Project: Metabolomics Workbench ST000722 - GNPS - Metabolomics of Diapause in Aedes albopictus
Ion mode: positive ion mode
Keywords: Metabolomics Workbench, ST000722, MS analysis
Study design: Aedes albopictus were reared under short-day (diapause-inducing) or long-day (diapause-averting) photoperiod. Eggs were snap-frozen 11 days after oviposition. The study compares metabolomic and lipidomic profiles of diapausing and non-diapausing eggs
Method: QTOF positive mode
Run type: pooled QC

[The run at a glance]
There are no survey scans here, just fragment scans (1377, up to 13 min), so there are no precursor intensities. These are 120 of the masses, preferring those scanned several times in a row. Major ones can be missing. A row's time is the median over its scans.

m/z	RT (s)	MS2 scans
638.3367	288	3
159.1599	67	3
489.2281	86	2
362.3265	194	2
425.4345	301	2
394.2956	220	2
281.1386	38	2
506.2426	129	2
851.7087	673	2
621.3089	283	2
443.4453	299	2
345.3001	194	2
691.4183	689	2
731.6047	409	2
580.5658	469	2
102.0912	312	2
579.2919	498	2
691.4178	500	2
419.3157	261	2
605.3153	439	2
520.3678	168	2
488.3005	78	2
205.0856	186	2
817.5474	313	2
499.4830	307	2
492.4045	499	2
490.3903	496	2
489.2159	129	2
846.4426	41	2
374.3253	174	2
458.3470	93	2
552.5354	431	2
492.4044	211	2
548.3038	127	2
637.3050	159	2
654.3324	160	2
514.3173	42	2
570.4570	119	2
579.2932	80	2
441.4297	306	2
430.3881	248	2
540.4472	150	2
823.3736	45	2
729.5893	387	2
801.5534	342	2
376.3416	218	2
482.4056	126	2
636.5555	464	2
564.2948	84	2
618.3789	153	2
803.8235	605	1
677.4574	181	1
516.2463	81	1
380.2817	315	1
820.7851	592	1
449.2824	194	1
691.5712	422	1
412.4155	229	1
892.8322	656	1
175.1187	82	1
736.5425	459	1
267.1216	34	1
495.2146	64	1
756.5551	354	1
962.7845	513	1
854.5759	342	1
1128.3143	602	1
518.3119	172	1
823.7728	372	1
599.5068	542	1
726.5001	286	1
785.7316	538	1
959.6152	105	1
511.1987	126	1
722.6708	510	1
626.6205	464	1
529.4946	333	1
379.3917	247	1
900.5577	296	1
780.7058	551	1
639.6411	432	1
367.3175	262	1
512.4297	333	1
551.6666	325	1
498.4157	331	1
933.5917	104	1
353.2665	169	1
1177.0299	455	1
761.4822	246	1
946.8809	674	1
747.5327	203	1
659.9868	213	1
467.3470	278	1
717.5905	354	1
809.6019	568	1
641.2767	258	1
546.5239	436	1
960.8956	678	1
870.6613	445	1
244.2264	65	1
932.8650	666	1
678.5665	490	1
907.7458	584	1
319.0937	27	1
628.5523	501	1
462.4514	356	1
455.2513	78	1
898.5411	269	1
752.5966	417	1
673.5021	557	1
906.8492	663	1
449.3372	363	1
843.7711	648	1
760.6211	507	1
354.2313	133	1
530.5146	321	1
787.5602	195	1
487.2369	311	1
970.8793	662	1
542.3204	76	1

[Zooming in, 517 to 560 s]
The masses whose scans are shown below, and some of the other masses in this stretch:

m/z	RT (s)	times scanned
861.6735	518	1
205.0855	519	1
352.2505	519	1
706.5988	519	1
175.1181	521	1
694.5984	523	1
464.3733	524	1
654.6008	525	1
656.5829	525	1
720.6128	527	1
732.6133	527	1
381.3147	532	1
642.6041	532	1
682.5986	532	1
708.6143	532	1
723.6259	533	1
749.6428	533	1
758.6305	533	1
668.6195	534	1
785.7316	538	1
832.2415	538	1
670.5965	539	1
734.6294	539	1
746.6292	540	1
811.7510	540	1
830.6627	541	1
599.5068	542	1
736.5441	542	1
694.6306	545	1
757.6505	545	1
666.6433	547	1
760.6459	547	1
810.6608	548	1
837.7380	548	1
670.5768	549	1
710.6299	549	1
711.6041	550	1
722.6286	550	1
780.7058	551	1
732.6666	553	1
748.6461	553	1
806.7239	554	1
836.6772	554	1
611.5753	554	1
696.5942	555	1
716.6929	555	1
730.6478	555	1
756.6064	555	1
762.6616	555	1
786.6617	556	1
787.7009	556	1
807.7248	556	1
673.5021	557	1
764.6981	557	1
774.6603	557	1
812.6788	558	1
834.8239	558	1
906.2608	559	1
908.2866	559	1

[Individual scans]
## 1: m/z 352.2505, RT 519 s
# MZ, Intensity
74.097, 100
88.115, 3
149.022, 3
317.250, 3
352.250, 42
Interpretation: The ion is C20H34NO4+.
Peaks: m/z 74.097 C4H12N+; m/z 352.250 C20H34NO4+ precursor

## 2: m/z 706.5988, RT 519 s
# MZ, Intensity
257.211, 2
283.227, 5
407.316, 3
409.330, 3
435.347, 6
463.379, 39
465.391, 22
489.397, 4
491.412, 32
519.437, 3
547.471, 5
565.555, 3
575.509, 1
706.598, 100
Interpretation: Lipid: TG 40:3 (C43H76O6, [M+NH4]+).
Peaks: m/z 257.211 C15H29O3+; m/z 283.227 C17H31O3+; m/z 407.316 C25H43O4+; m/z 409.330 C25H45O4+; m/z 435.347 C27H47O4+; m/z 463.379 C29H51O4+; m/z 465.391 C29H53O4+; m/z 491.412 C31H55O4+; m/z 547.471 C35H63O4+; m/z 565.555 C37H73O3+; m/z 706.598 C43H80NO6+ precursor

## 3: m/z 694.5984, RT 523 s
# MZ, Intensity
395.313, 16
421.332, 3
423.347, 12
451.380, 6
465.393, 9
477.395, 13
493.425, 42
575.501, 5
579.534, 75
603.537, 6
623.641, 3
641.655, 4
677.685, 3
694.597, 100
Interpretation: Lipid: TG 39:2 (C42H76O6, [M+NH4]+).
Peaks: m/z 395.313 C24H43O4+; m/z 421.332 C26H45O4+; m/z 423.347 C26H47O4+; m/z 451.380 C28H51O4+; m/z 465.393 C29H53O4+; m/z 477.395 C30H53O4+; m/z 493.425 C31H57O4+; m/z 575.501 C37H67O4+; m/z 579.534 C37H71O4+; m/z 694.597 C42H80NO6+ precursor

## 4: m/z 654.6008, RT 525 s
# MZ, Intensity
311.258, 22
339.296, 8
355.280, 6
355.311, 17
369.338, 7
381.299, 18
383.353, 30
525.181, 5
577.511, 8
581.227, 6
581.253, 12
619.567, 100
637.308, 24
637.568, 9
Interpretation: DG 16:1_21:0, C40H76O5, [M+NH4]+; diacylglycerol by its class-specific fragments. Chain lengths come from the fragments; sn-positions and double-bond positions are open.
Peaks: m/z 311.258 C19H35O3+; m/z 369.338 C23H45O3+; m/z 383.353 C24H47O3+; m/z 619.567 C40H75O4+ (H2O + NH3 lost)

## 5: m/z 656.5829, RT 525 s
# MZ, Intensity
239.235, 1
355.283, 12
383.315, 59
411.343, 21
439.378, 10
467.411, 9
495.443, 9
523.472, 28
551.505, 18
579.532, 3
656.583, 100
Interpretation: Best ion formula, uncertain: C39H78NO6+.
Peaks: m/z 355.283 C21H39O4+; m/z 383.315 C23H43O4+; m/z 439.378 C27H51O4+; m/z 467.411 C29H55O4+; m/z 495.443 C31H59O4+; m/z 523.472 C33H63O4+; m/z 551.505 C35H67O4+; m/z 579.532 C37H71O4+ (C2H7NO2 lost); m/z 656.583 C39H78NO6+ precursor

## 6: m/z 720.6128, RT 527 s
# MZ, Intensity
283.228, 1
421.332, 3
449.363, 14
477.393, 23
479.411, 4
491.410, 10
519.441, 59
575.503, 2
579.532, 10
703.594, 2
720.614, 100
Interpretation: [M+NH4]+ of TG 41:3, C44H78O6 (rule-based lipid annotation).
Peaks: m/z 421.332 C26H45O4+; m/z 449.363 C28H49O4+; m/z 477.393 C30H53O4+; m/z 479.411 C30H55O4+; m/z 491.410 C31H55O4+; m/z 519.441 C33H59O4+; m/z 579.532 C37H71O4+; m/z 720.614 C44H82NO6+ precursor

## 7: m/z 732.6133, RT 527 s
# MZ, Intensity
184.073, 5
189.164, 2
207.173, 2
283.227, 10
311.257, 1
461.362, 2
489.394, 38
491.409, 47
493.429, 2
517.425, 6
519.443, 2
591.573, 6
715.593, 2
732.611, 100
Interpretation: triacylglycerol; TG 42:4; C45H78O6; [M+NH4]+.
Peaks: m/z 283.227 C17H31O3+; m/z 461.362 C29H49O4+; m/z 489.394 C31H53O4+; m/z 491.409 C31H55O4+; m/z 517.425 C33H57O4+; m/z 591.573 C39H75O3+; m/z 732.611 C45H82NO6+ precursor

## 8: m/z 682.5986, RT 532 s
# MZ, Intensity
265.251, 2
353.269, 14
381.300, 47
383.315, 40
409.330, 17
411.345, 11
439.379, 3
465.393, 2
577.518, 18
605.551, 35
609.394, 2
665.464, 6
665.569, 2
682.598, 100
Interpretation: Best ion formula, uncertain: C41H80NO6+.
Peaks: m/z 265.251 C18H33O+; m/z 353.269 C21H37O4+; m/z 381.300 C23H41O4+; m/z 383.315 C23H43O4+; m/z 409.330 C25H45O4+; m/z 411.345 C25H47O4+; m/z 439.379 C27H51O4+; m/z 465.393 C29H53O4+; m/z 577.518 C37H69O4+; m/z 605.551 C39H73O4+ (C2H7NO2 lost); m/z 682.598 C41H80NO6+ precursor

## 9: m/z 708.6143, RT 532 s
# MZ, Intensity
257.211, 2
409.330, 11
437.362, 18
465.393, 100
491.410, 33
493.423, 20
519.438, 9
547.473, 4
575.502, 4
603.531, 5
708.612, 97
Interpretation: Lipid: TG 40:2 (C43H78O6, [M+NH4]+). Sum composition; the individual chains are not resolved.
Peaks: m/z 409.330 C25H45O4+; m/z 437.362 C27H49O4+; m/z 465.393 C29H53O4+; m/z 491.410 C31H55O4+; m/z 493.423 C31H57O4+; m/z 519.438 C33H59O4+; m/z 547.473 C35H63O4+; m/z 603.531 C39H71O4+; m/z 708.612 C43H82NO6+ precursor

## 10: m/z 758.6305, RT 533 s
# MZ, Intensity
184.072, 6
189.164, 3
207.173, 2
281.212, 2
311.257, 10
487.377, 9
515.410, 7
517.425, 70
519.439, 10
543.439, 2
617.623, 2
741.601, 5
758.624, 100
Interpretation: triacylglycerol; TG 44:5; C47H80O6; [M+NH4]+.
Peaks: m/z 189.164 C14H21+; m/z 311.257 C19H35O3+; m/z 487.377 C31H51O4+; m/z 515.410 C33H55O4+; m/z 517.425 C33H57O4+; m/z 519.439 C33H59O4+; m/z 741.601 C47H81O6+ (NH3 lost); m/z 758.624 C47H84NO6+ precursor

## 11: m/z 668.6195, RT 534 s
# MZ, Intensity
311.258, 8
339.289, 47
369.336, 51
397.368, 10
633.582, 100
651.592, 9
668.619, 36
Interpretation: diacylglycerol; DG 18:1_20:0; C41H78O5; [M+NH4]+. Double-bond positions are not determined.
Peaks: m/z 311.258 C19H35O3+; m/z 339.289 C21H39O3+; m/z 369.336 C23H45O3+; m/z 397.368 C25H49O3+; m/z 633.582 C41H77O4+ (H2O + NH3 lost); m/z 651.592 C41H79O5+ (NH3 lost); m/z 668.619 C41H82NO5+ precursor

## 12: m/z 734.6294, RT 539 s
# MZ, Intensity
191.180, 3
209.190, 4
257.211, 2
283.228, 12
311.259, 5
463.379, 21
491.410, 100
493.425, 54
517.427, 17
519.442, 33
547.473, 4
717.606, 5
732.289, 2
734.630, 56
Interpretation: Lipid: TG 42:3 (C45H80O6, [M+NH4]+).
Peaks: m/z 283.228 C17H31O3+; m/z 311.259 C19H35O3+; m/z 463.379 C29H51O4+; m/z 491.410 C31H55O4+; m/z 493.425 C31H57O4+; m/z 517.427 C33H57O4+; m/z 519.442 C33H59O4+; m/z 717.606 C45H81O6+ (NH3 lost); m/z 734.630 C45H84NO6+ precursor

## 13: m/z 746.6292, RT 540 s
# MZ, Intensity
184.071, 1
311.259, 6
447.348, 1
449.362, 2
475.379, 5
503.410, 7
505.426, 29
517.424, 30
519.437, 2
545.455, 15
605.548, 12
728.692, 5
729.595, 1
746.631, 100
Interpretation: Lipid: TG 43:4 (C46H80O6, [M+NH4]+).
Peaks: m/z 311.259 C19H35O3+; m/z 449.362 C28H49O4+; m/z 475.379 C30H51O4+; m/z 503.410 C32H55O4+; m/z 505.426 C32H57O4+; m/z 517.424 C33H57O4+; m/z 545.455 C35H61O4+; m/z 605.548 C39H73O4+; m/z 746.631 C46H84NO6+ precursor

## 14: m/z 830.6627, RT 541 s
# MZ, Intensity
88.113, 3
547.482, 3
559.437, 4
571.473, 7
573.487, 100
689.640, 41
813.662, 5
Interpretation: phosphatidylethanolamine; PE 42:1; C47H92NO8P; [M+H]+. Only the total of carbons and double bonds is known.
Peaks: m/z 689.640 C45H85O4+

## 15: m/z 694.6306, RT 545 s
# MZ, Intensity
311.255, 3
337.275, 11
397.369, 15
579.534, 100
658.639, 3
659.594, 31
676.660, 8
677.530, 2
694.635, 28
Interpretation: Likely formula C43H80O5 ([M+NH4]+, ion C43H84NO5+). Likely class: Glycerolipids.
Peaks: m/z 337.275 C21H37O3+; m/z 397.369 C25H49O3+; m/z 579.534 C37H71O4+; m/z 659.594 C43H79O4+ (H2O + NH3 lost); m/z 694.635 C43H84NO5+ precursor

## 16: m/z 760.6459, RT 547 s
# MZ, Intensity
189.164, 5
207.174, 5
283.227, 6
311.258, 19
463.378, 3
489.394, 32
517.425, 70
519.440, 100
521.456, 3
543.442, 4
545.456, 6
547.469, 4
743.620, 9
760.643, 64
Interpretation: Level 3: TG 44:4 | C47H82O6 | [M+NH4]+. Only the total of carbons and double bonds is known.
Peaks: m/z 189.164 C14H21+; m/z 207.174 C14H23O+; m/z 283.227 C17H31O3+; m/z 311.258 C19H35O3+; m/z 489.394 C31H53O4+; m/z 517.425 C33H57O4+; m/z 519.440 C33H59O4+; m/z 545.456 C35H61O4+; m/z 743.620 C47H83O6+ (NH3 lost); m/z 760.643 C47H86NO6+ precursor

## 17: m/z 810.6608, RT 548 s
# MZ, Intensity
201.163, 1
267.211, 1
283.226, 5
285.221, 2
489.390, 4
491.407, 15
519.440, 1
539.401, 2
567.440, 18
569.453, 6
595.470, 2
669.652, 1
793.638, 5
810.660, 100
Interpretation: triacylglycerol; TG 48:7; C51H84O6; [M+NH4]+.
Peaks: m/z 201.163 C15H21+; m/z 267.211 C20H27+; m/z 283.226 C17H31O3+; m/z 285.221 C20H29O+; m/z 491.407 C31H55O4+; m/z 519.440 C33H59O4+; m/z 567.440 C37H59O4+; m/z 595.470 C39H63O4+; m/z 669.652 C46H85O2+; m/z 793.638 C51H85O6+ (NH3 lost); m/z 810.660 C51H88NO6+ precursor

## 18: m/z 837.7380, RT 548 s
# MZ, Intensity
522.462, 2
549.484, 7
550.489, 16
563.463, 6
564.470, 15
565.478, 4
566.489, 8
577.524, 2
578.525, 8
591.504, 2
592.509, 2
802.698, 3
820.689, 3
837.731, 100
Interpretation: Best ion formula, uncertain: C51H98NO7+. The selected precursor is its M+1 isotope peak.

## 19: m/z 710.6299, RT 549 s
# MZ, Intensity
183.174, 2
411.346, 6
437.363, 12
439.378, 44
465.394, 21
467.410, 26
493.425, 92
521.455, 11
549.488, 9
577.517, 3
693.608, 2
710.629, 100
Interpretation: [M+NH4]+ of TG 40:1, C43H80O6 (rule-based lipid annotation). Only the total of carbons and double bonds is known.
Peaks: m/z 411.346 C25H47O4+; m/z 437.363 C27H49O4+; m/z 439.378 C27H51O4+; m/z 465.394 C29H53O4+; m/z 467.410 C29H55O4+; m/z 493.425 C31H57O4+; m/z 521.455 C33H61O4+; m/z 549.488 C35H65O4+; m/z 710.629 C43H84NO6+ precursor

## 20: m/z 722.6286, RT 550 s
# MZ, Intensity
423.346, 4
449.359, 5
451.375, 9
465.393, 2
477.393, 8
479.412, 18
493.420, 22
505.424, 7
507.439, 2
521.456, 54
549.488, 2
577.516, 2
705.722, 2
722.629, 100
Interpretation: triacylglycerol; TG 41:2; C44H80O6; [M+NH4]+.
Peaks: m/z 423.346 C26H47O4+; m/z 449.359 C28H49O4+; m/z 477.393 C30H53O4+; m/z 505.424 C32H57O4+; m/z 521.456 C33H61O4+; m/z 549.488 C35H65O4+; m/z 577.516 C37H69O4+; m/z 722.629 C44H84NO6+ precursor

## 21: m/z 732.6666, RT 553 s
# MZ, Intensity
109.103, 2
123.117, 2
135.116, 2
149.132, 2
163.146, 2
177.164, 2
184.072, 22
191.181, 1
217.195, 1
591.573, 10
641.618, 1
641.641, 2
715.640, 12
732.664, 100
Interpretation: Mass differences fit NH3 to 715.640. Fragments with one fitting formula: 149.132 C11H17+, 135.116 C10H15+, 123.117 C9H15+. Formula: undetermined. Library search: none.

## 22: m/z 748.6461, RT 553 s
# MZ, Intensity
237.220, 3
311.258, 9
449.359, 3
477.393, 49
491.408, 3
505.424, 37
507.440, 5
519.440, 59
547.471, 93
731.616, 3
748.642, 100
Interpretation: Lipid: TG 43:3 (C46H82O6, [M+NH4]+). Sum composition; the individual chains are not resolved.
Peaks: m/z 311.258 C19H35O3+; m/z 477.393 C30H53O4+; m/z 505.424 C32H57O4+; m/z 507.440 C32H59O4+; m/z 519.440 C33H59O4+; m/z 547.471 C35H63O4+; m/z 748.642 C46H86NO6+ precursor

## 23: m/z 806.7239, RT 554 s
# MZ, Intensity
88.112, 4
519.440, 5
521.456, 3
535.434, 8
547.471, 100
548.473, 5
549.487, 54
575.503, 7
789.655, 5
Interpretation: Level 3: TG 47:2 | C50H92O6 | [M+NH4]+.
Peaks: m/z 88.112 C5H14N+; m/z 519.440 C33H59O4+; m/z 535.434 C33H59O5+; m/z 547.471 C35H63O4+; m/z 549.487 C35H65O4+; m/z 575.503 C37H67O4+

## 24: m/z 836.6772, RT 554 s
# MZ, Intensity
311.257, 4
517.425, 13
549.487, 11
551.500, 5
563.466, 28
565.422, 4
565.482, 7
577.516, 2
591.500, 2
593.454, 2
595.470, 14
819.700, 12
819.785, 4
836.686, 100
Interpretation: Lipid: TG 50:8 (C53H86O6, [M+NH4]+). Sum composition; the individual chains are not resolved.
Peaks: m/z 311.257 C19H35O3+; m/z 517.425 C33H57O4+; m/z 549.487 C35H65O4+; m/z 551.500 C35H67O4+; m/z 563.466 C35H63O5+; m/z 565.422 C37H57O4+; m/z 565.482 C35H65O5+; m/z 577.516 C37H69O4+; m/z 593.454 C39H61O4+; m/z 595.470 C39H63O4+

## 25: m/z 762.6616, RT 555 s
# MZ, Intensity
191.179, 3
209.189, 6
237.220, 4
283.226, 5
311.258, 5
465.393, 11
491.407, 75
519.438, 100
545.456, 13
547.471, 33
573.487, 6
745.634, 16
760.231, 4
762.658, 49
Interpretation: Lipid: TG 44:3 (C47H84O6, [M+NH4]+). Only the total of carbons and double bonds is known.
Peaks: m/z 209.189 C14H25O+; m/z 237.220 C16H29O+; m/z 283.226 C17H31O3+; m/z 311.258 C19H35O3+; m/z 465.393 C29H53O4+; m/z 491.407 C31H55O4+; m/z 519.438 C33H59O4+; m/z 545.456 C35H61O4+; m/z 547.471 C35H63O4+; m/z 573.487 C37H65O4+; m/z 745.634 C47H85O6+ (NH3 lost); m/z 762.658 C47H88NO6+ precursor

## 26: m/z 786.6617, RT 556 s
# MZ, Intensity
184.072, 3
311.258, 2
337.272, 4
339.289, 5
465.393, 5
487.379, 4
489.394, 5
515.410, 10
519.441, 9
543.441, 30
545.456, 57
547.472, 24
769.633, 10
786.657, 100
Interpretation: Lipid: TG 46:5 (C49H84O6, [M+NH4]+). Sum composition; the individual chains are not resolved.
Peaks: m/z 311.258 C19H35O3+; m/z 337.272 C21H37O3+; m/z 339.289 C21H39O3+; m/z 465.393 C29H53O4+; m/z 487.379 C31H51O4+; m/z 489.394 C31H53O4+; m/z 515.410 C33H55O4+; m/z 519.441 C33H59O4+; m/z 543.441 C35H59O4+; m/z 545.456 C35H61O4+; m/z 547.472 C35H63O4+; m/z 769.633 C49H85O6+ (NH3 lost); m/z 786.657 C49H88NO6+ precursor

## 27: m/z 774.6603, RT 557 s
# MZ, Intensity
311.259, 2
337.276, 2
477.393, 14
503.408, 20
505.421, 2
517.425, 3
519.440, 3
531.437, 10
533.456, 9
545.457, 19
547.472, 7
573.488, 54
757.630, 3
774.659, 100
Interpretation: Lipid: TG 45:4 (C48H84O6, [M+NH4]+).
Peaks: m/z 477.393 C30H53O4+; m/z 503.408 C32H55O4+; m/z 517.425 C33H57O4+; m/z 519.440 C33H59O4+; m/z 533.456 C34H61O4+; m/z 545.457 C35H61O4+; m/z 547.472 C35H63O4+; m/z 573.488 C37H65O4+; m/z 757.630 C48H85O6+ (NH3 lost); m/z 774.659 C48H88NO6+ precursor

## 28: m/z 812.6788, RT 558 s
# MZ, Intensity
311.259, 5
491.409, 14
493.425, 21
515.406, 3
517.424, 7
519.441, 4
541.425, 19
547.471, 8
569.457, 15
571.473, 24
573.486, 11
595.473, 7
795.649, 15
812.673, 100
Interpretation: Level 3: TG 48:6 | C51H86O6 | [M+NH4]+. Only the total of carbons and double bonds is known.
Peaks: m/z 311.259 C19H35O3+; m/z 491.409 C31H55O4+; m/z 493.425 C31H57O4+; m/z 517.424 C33H57O4+; m/z 519.441 C33H59O4+; m/z 541.425 C35H57O4+; m/z 547.471 C35H63O4+; m/z 569.457 C37H61O4+; m/z 571.473 C37H63O4+; m/z 573.486 C37H65O4+; m/z 595.473 C39H63O4+; m/z 795.649 C51H87O6+ (NH3 lost); m/z 812.673 C51H90NO6+ precursor

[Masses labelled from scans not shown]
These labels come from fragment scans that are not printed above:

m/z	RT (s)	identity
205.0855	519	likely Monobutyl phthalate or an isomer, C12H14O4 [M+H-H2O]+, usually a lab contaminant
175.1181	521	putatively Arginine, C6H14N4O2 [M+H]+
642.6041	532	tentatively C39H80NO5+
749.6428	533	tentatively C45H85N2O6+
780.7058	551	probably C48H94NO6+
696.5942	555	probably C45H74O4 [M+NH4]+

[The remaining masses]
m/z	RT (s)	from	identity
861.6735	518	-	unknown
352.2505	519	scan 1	C20H34NO4+
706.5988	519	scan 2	TG 40:3, C43H76O6 [M+NH4]+
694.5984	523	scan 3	TG 39:2, C42H76O6 [M+NH4]+
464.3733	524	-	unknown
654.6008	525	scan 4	DG 16:1_21:0, C40H76O5 [M+NH4]+
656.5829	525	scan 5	tentatively C39H78NO6+
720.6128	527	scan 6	TG 41:3, C44H78O6 [M+NH4]+
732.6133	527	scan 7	TG 42:4, C45H78O6 [M+NH4]+
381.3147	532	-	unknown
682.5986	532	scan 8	tentatively C41H80NO6+
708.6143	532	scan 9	TG 40:2, C43H78O6 [M+NH4]+
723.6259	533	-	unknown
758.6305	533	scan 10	TG 44:5, C47H80O6 [M+NH4]+
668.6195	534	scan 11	DG 18:1_20:0, C41H78O5 [M+NH4]+
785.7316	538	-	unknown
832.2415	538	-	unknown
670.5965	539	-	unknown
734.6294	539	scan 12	TG 42:3, C45H80O6 [M+NH4]+
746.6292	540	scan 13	TG 43:4, C46H80O6 [M+NH4]+
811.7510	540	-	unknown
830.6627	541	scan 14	PE 42:1, C47H92NO8P [M+H]+
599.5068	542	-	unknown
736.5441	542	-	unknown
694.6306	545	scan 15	probably C43H80O5 [M+NH4]+
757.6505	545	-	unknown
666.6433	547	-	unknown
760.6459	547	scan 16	TG 44:4, C47H82O6 [M+NH4]+
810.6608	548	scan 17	TG 48:7, C51H84O6 [M+NH4]+
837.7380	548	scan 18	perhaps an isotope peak of C51H98NO7+
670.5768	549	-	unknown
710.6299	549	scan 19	TG 40:1, C43H80O6 [M+NH4]+
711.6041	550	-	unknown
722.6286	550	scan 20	TG 41:2, C44H80O6 [M+NH4]+
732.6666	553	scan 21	unknown
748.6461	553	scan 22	TG 43:3, C46H82O6 [M+NH4]+
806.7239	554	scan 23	TG 47:2, C50H92O6 [M+NH4]+
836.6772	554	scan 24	TG 50:8, C53H86O6 [M+NH4]+
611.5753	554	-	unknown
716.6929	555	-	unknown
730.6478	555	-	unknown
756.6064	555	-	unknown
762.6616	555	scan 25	TG 44:3, C47H84O6 [M+NH4]+
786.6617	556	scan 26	TG 46:5, C49H84O6 [M+NH4]+
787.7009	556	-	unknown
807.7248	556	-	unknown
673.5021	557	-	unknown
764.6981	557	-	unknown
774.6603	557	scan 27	TG 45:4, C48H84O6 [M+NH4]+
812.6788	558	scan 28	TG 48:6, C51H86O6 [M+NH4]+
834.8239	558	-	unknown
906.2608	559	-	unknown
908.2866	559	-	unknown